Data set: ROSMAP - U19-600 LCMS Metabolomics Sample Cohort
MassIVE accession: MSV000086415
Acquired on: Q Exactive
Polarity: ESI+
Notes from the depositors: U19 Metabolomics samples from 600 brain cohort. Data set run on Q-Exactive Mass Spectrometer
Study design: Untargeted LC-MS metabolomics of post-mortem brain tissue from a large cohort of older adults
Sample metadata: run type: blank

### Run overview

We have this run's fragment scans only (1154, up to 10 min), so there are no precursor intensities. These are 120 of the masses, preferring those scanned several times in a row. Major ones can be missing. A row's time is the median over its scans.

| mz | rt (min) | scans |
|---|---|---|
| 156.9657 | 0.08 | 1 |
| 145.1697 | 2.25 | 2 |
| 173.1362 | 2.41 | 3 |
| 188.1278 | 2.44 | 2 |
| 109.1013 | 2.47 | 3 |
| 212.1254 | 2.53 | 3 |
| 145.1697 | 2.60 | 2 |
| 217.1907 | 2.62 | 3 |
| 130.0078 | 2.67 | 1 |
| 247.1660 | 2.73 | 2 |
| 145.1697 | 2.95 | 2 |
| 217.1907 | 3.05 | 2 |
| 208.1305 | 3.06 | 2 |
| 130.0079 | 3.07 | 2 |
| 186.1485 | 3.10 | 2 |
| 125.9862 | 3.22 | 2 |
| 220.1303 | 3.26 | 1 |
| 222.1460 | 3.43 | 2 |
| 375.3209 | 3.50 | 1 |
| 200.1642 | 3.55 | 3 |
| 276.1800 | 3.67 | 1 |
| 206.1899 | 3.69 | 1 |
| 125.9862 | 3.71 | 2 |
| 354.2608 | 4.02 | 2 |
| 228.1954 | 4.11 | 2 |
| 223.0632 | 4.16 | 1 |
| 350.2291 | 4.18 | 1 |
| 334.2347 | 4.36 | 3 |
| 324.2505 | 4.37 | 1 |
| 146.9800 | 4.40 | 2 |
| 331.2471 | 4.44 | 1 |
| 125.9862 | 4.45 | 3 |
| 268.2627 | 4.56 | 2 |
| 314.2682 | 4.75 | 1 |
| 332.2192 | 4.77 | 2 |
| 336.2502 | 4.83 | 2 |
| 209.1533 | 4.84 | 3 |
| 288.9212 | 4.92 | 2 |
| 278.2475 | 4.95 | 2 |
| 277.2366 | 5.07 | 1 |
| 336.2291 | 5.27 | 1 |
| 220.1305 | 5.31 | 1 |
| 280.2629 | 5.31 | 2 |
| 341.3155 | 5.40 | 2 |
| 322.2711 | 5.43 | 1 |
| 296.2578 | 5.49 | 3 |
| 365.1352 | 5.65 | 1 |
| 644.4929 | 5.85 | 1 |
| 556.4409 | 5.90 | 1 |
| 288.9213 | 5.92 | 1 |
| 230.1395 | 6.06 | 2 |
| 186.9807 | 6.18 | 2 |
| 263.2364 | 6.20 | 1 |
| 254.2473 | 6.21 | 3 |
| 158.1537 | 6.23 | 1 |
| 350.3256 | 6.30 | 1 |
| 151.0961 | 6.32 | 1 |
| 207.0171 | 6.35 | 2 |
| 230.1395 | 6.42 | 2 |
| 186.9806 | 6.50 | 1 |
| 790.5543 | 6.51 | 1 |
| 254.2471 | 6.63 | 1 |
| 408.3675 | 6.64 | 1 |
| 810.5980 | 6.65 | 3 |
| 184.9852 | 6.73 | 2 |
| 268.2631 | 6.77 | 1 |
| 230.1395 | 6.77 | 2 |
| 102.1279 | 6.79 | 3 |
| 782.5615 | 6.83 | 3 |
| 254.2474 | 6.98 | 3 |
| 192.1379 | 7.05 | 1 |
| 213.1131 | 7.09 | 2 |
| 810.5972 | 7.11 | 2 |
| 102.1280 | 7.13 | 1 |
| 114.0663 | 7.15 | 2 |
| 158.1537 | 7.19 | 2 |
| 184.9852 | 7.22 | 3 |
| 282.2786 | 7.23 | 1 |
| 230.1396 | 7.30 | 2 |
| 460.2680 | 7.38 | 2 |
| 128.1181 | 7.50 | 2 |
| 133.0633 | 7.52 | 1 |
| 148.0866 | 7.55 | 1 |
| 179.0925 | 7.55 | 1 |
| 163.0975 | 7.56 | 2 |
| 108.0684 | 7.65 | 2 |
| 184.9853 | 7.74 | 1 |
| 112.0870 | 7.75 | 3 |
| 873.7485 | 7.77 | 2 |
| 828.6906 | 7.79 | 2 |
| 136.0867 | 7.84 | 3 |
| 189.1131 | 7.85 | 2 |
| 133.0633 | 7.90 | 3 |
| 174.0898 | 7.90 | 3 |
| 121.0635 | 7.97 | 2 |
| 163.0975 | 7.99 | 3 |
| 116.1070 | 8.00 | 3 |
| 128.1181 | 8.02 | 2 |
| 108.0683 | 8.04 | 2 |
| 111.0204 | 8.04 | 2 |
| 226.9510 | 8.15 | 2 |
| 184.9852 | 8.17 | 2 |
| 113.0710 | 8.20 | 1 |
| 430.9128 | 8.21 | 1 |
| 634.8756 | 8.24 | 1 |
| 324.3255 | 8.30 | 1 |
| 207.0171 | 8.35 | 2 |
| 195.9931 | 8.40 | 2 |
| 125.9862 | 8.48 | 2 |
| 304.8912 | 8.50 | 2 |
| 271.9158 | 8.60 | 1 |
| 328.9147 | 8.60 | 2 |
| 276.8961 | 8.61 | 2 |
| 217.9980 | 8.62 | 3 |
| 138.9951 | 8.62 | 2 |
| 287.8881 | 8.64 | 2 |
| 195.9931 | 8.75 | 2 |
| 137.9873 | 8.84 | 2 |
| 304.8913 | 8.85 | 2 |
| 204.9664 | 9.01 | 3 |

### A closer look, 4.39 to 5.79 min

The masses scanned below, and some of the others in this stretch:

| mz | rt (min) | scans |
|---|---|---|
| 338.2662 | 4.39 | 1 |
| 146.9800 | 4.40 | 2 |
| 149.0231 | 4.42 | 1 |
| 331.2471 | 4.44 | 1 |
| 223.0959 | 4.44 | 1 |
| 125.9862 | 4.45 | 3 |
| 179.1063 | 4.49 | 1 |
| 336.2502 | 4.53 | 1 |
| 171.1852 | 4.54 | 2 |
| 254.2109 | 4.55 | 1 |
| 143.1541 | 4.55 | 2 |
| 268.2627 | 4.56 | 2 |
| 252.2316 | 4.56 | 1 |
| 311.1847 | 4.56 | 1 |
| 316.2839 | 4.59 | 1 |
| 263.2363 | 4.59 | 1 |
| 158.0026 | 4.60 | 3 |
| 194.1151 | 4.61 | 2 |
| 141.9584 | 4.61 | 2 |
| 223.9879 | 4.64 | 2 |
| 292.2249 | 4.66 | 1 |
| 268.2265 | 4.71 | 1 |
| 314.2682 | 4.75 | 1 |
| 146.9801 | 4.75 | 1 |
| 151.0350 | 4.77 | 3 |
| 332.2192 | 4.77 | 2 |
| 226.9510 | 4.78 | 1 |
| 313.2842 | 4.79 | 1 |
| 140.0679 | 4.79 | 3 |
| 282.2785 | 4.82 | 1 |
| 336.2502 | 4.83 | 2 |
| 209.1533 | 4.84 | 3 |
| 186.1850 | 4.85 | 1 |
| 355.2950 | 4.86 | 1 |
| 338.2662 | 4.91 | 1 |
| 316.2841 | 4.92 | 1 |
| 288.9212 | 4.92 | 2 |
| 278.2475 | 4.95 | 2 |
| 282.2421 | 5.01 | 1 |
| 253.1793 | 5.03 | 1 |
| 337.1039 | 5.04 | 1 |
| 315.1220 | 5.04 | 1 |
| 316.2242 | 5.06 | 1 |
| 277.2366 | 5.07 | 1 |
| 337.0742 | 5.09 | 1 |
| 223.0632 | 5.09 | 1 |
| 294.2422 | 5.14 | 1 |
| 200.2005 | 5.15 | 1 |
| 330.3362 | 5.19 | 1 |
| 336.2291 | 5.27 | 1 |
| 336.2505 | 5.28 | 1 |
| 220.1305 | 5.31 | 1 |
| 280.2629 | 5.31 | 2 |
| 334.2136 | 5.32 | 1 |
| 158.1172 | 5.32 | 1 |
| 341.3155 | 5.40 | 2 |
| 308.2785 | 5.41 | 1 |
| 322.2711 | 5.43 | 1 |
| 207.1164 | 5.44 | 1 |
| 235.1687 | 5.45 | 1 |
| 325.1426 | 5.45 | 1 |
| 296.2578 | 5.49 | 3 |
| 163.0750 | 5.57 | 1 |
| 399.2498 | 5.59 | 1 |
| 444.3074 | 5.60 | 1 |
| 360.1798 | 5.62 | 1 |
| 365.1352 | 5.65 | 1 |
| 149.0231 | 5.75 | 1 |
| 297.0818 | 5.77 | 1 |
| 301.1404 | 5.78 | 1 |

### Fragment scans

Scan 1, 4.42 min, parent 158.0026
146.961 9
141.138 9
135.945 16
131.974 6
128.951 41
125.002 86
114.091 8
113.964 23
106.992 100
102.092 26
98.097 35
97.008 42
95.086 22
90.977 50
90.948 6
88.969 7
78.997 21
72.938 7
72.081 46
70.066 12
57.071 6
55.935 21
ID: Not annotated.

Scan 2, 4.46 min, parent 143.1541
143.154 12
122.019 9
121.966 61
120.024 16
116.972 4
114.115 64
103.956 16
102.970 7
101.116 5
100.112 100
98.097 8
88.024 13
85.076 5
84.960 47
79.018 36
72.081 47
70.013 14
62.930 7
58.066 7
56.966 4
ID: Likely formula C8H18N2 ([M+H]+, ion C8H19N2+).

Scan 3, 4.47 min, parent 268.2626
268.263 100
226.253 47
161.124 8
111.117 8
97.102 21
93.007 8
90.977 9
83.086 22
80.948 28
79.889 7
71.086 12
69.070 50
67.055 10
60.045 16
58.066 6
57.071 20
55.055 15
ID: Precursor loses C2H2O to 226.253. Best ion formula, uncertain: C17H34NO+.
Possible structures for C17H33NO [M+H]+ (probability):
- N-[(E)-pentadec-2-enyl]acetamide, CCCCCCCCCCCCC=CCNC(C)=O 20%
- not listed 80%

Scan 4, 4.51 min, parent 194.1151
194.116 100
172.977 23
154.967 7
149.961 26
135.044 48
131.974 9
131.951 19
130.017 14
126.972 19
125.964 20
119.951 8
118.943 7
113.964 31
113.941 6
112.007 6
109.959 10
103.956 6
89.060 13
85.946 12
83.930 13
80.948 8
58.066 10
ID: Likely inorganic or metal-containing ion. A better scan would help confirm this.

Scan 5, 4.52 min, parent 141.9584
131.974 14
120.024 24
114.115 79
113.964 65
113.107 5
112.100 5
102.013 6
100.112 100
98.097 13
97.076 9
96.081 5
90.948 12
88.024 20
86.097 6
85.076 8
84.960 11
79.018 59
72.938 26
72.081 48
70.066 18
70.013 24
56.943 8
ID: Probably not a sample metabolite as such: iron adduct ion, FeC3H4NO2+. A better scan would help confirm this.

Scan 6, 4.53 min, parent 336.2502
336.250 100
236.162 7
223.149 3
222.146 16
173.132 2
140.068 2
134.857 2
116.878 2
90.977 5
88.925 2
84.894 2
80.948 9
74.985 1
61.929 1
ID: Best ion formula, uncertain: C18H35NNaO3+. A better scan would help confirm this.
Possible structures for C18H35NO3 [M+Na]+ (probability):
- N-palmitoylglycine, CCCCCCCCCCCCCCCC(=O)NCC(=O)O 15%
- 9-(nonanoylamino)nonanoic Acid, CCCCCCCCC(=O)NCCCCCCCCC(=O)O 5%
- 2-(dodecanoylamino)-4-methylpentanoic acid, CCCCCCCCCCCC(=O)NC(CC(C)C)C(=O)O 5%
- not listed 75%

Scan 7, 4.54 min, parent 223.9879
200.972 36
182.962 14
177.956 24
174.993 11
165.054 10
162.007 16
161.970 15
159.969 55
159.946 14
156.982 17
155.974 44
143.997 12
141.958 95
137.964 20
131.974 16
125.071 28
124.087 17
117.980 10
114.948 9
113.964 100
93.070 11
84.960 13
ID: Likely inorganic or metal-containing ion.

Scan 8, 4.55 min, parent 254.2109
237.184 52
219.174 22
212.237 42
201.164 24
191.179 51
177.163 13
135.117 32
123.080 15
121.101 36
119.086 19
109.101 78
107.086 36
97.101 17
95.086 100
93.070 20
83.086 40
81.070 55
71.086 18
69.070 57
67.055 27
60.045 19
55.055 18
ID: Likely formula C15H24O2 ([M+NH4]+, ion C15H28NO2+).

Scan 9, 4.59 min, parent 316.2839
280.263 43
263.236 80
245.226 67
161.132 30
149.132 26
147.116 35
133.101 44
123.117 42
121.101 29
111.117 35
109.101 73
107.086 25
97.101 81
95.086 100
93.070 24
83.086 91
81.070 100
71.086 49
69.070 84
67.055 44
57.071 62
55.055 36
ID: The ion is C18H38NO3+.

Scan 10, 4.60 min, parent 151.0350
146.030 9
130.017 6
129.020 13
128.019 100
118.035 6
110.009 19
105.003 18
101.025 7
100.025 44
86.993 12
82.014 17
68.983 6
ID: Probably not a sample metabolite as such: magnesium adduct ion, MgC5H7N2O2+.

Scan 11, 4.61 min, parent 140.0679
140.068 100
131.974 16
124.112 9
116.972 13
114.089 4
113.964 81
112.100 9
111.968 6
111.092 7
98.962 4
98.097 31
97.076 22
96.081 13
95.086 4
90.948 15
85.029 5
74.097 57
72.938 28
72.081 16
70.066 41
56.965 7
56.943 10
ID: Fragments with one fitting formula: 72.081 C4H10N+, 70.066 C4H8N+. Commonly read as 70.066 (proline immonium), though other structures fit.

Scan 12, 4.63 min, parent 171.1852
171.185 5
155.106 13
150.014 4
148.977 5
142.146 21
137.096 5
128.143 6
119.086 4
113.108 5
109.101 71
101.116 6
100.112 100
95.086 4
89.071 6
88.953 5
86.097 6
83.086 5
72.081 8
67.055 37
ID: Likely formula C10H22N2 ([M+H]+, ion C10H23N2+).

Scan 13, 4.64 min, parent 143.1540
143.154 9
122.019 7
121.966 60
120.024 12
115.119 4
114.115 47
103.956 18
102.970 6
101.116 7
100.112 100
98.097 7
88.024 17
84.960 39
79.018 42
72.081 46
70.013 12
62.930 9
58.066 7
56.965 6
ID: Likely formula C8H18N2 ([M+H]+, ion C8H19N2+). Much of the strong signal is not assigned to this ion.

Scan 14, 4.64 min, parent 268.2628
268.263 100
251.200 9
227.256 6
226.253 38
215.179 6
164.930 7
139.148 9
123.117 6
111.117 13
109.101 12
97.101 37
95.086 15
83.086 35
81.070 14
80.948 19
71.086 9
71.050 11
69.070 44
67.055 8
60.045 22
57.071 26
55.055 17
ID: The ion is C17H34NO+.
Possible structures for C17H33NO [M+H]+ (probability):
- N-[(E)-pentadec-2-enyl]acetamide, CCCCCCCCCCCCC=CCNC(C)=O 10%
- not listed 90%

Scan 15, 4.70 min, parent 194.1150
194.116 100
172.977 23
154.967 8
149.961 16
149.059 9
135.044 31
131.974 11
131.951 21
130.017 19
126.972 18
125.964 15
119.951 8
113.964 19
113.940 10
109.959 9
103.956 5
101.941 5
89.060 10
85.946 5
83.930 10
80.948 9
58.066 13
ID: Likely inorganic or metal-containing ion. A better scan would help confirm this.

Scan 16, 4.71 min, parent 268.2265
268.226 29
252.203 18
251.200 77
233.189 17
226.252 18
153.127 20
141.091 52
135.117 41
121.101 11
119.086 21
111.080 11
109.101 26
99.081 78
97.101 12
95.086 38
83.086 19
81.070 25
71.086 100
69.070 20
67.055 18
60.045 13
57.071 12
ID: The ion is C16H30NO2+.

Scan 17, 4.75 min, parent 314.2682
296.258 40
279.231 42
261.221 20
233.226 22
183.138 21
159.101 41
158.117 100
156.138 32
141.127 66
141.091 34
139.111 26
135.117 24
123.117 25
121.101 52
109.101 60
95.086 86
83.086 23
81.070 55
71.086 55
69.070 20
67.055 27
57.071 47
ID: The ion is C18H36NO3+.

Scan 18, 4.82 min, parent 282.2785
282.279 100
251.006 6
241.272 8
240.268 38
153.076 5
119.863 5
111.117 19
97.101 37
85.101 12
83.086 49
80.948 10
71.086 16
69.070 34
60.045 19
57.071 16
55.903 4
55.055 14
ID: The ion is C18H36NO+.
Possible structures (probability):
- N-[(E)-hexadec-2-enyl]acetamide, CCCCCCCCCCCCCC=CCNC(C)=O as [M+H]+ 27%
- N-[(2S,3R)-3-hydroxyhexadecan-2-yl]acetamide, CCCCCCCCCCCCCC(O)C(C)NC(C)=O as [M+H-H2O]+ 8%
- not listed 65%

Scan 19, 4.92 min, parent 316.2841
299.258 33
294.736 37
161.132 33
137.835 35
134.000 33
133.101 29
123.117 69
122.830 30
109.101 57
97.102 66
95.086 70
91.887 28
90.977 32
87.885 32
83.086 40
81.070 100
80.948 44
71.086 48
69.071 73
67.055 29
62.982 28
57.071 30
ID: The ion is C18H38NO3+.
Possible structures for C18H34O3 [M+NH4]+ (probability):
- 9-Oxooctadecanoic acid, CCCCCCCCCC(=O)CCCCCCCC(=O)O 7%
- 10-Oxooctadecanoic acid, CCCCCCCCC(=O)CCCCCCCCC(=O)O 5%
- 8-oxo-octadecanoic acid, CCCCCCCCCCC(=O)CCCCCCC(=O)O 3%
- not listed 85%

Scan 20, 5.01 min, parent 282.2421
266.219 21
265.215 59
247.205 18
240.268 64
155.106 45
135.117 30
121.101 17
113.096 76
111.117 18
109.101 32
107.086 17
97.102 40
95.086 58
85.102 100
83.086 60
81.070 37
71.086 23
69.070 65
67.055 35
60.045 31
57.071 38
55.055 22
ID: The ion is C17H32NO2+.

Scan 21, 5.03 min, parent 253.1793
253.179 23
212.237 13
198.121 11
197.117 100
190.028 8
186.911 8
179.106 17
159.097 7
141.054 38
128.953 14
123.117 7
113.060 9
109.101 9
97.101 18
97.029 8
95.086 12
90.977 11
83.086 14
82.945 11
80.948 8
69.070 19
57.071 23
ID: Likely formula C15H24O3 ([M+H]+, ion C15H25O3+).

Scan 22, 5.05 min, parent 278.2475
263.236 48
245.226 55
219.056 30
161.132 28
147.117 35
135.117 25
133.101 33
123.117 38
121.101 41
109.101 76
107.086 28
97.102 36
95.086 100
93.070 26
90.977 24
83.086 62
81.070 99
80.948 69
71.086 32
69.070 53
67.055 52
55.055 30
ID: The ion is C18H32NO+.

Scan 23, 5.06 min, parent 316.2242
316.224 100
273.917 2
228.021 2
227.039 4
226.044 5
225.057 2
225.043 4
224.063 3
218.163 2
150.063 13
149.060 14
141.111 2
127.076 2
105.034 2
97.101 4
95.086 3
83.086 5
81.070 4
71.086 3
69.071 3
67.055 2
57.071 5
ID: The ion is C18H31NNaO2+. Another ion of the same compound would help confirm this.

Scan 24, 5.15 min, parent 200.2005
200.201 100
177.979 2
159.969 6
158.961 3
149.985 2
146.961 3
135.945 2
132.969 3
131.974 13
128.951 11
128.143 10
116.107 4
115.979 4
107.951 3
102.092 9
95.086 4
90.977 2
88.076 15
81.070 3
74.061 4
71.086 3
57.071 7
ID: Likely formula C12H25NO ([M+H]+, ion C12H26NO+).

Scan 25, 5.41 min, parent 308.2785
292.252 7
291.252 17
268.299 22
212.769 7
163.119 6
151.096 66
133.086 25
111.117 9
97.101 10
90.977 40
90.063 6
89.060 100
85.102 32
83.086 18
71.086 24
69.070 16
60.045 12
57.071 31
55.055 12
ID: Likely formula C16H34O4 ([M+NH4]+, ion C16H38NO4+).
Possible structures for C16H34O4 [M+NH4]+ (probability):
- 2-[2-(2-decoxyethoxy)ethoxy]ethanol, CCCCCCCCCCOCCOCCOCCO 49%
- 2-[2-[2-(8-methylnonoxy)ethoxy]ethoxy]ethanol, CC(C)CCCCCCCOCCOCCOCCO 14%
- 2-[2-[2-(3-methylnonoxy)ethoxy]ethoxy]ethanol, CCCCCCC(C)CCOCCOCCOCCO 6%
- 2-[2-[2-(7-methylnonoxy)ethoxy]ethoxy]ethanol, CCC(C)CCCCCCOCCOCCOCCO 4%
- not listed 27%

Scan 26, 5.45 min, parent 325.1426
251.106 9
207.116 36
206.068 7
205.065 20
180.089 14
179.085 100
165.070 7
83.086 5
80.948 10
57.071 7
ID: Likely formula C20H20O4 ([M+H]+, ion C20H21O4+).

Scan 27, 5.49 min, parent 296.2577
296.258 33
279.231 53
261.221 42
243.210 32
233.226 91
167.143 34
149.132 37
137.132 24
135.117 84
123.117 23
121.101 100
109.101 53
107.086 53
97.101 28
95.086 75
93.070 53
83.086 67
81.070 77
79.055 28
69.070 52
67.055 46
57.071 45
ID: The ion is C18H34NO2+.

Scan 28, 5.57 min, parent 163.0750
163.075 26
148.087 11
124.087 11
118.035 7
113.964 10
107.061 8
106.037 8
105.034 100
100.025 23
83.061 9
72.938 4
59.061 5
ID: The ion is C10H11O2+.
Possible structures (probability):
- Benzoylacetone, CC(=O)CC(=O)c1ccccc1 as [M+H]+ 41%
- Allyl benzoate, C=CCOC(=O)c1ccccc1 as [M+H]+ 6%
- 3-hydroxypropyl benzoate, O=C(OCCCO)c1ccccc1 as [M+H-H2O]+ 3%
- not listed 50%

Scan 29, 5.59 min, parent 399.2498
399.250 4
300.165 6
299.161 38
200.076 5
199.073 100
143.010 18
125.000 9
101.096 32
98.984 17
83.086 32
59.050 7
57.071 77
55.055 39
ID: Best structure, with high confidence: Tri(butoxyethyl)phosphate, CCCCOCCOP(=O)(OCCOCCCC)OCCOCCCC (C18H39O7P, [M+H]+). Class: Organic phosphoric acids and derivatives.
Possible structures for C18H39O7P [M+H]+ (probability):
- Tri(butoxyethyl)phosphate, CCCCOCCOP(=O)(OCCOCCCC)OCCOCCCC 97%
- not listed 3%

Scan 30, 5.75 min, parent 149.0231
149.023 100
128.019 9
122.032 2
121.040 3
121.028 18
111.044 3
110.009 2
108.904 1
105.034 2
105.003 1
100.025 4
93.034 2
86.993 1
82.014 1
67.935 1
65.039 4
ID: The ion is C8H5O3+. May be an in-source fragment.

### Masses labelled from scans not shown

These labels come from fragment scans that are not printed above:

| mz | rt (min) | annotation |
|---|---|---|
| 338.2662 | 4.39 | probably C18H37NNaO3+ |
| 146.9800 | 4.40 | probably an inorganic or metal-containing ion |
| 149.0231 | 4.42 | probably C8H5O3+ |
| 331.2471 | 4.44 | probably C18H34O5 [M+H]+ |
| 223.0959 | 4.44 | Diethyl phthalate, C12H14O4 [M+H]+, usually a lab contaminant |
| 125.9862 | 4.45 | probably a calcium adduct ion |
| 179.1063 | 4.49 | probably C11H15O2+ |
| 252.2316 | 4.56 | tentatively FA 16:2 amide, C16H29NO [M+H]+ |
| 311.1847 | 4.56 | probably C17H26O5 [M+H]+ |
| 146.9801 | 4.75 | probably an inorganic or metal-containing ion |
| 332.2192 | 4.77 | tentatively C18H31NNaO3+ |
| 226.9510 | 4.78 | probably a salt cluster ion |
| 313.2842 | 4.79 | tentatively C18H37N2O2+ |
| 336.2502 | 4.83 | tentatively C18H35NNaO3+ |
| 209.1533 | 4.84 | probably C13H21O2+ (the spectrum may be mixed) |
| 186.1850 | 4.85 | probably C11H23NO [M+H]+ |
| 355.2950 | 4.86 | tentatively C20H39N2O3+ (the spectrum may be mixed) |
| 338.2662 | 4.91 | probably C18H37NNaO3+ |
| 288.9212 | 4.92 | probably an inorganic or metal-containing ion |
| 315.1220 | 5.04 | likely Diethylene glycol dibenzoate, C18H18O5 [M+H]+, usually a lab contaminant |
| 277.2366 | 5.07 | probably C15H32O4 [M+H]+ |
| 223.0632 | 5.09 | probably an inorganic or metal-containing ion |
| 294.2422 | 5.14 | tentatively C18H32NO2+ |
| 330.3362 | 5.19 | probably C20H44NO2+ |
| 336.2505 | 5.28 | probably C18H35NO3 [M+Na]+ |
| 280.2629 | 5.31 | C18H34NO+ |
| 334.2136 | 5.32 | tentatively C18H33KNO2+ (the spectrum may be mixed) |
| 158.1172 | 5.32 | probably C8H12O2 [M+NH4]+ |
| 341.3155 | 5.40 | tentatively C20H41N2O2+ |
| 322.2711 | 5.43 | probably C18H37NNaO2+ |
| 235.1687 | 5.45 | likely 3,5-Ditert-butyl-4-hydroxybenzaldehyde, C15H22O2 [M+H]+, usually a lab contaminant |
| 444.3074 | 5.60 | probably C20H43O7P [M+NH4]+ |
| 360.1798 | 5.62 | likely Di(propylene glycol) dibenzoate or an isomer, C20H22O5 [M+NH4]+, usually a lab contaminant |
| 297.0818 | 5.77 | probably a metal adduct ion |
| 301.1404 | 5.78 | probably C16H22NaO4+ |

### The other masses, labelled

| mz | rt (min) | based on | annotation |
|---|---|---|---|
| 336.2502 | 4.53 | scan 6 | tentatively C18H35NNaO3+ |
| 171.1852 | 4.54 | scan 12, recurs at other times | probably C10H22N2 [M+H]+ (perhaps background, or a peak's tail) |
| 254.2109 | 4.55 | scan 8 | probably C15H24O2 [M+NH4]+ |
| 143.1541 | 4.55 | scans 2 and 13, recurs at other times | probably C8H18N2 [M+H]+ (perhaps background, or a peak's tail) |
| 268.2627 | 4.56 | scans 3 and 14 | tentatively C17H34NO+ |
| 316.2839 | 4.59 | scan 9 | C18H38NO3+ |
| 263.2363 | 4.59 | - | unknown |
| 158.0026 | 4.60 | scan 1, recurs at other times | unknown (perhaps background, or a peak's tail) |
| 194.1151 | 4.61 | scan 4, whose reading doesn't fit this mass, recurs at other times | unknown (perhaps background, or a peak's tail) |
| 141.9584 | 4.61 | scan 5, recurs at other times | probably an iron adduct ion (perhaps background, or a peak's tail) |
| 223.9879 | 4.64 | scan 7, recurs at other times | probably an inorganic or metal-containing ion (perhaps background, or a peak's tail) |
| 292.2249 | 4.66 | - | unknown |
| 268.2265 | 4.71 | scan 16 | C16H30NO2+ |
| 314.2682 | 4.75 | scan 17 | C18H36NO3+ |
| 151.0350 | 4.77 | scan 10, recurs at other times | probably a magnesium adduct ion (perhaps background, or a peak's tail) |
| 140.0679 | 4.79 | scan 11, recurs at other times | unknown (perhaps background, or a peak's tail) |
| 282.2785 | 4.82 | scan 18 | C18H36NO+ |
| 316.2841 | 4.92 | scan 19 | C18H38NO3+ |
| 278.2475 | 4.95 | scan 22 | C18H32NO+ |
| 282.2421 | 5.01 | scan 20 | C17H32NO2+ |
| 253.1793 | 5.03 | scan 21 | probably C15H24O3 [M+H]+ |
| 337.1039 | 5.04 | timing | probably [M+Na]+ of the molecule that gives 315.1220 (likely Diethylene glycol dibenzoate), usually a lab contaminant |
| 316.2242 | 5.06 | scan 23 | probably C18H31NNaO2+ |
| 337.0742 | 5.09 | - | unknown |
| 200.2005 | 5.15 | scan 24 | probably C12H25NO [M+H]+ |
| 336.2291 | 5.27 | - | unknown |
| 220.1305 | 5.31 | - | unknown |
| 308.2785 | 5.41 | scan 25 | probably C16H34O4 [M+NH4]+ |
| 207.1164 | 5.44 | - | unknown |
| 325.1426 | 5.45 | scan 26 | probably C20H20O4 [M+H]+ |
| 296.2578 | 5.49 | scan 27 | C18H34NO2+ |
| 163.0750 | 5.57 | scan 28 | C10H11O2+ |
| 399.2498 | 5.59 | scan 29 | Tri(butoxyethyl)phosphate, C18H39O7P [M+H]+, usually a lab contaminant |
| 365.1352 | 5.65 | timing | probably [M+Na]+ of the molecule that gives 360.1798 (likely Di(propylene glycol) dibenzoate or an isomer), usually a lab contaminant |
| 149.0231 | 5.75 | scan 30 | C8H5O3+ |

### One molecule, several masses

- At 5.04 min, 2 masses probably come from one molecule, likely Diethylene glycol dibenzoate (C18H18O5), usually a lab contaminant: 315.1220 [M+H]+ and 337.1039 [M+Na]+.
- At 5.62 min, 2 masses probably come from one molecule, likely Di(propylene glycol) dibenzoate or an isomer (C20H22O5), usually a lab contaminant: 360.1798 [M+NH4]+ and 365.1352 [M+Na]+.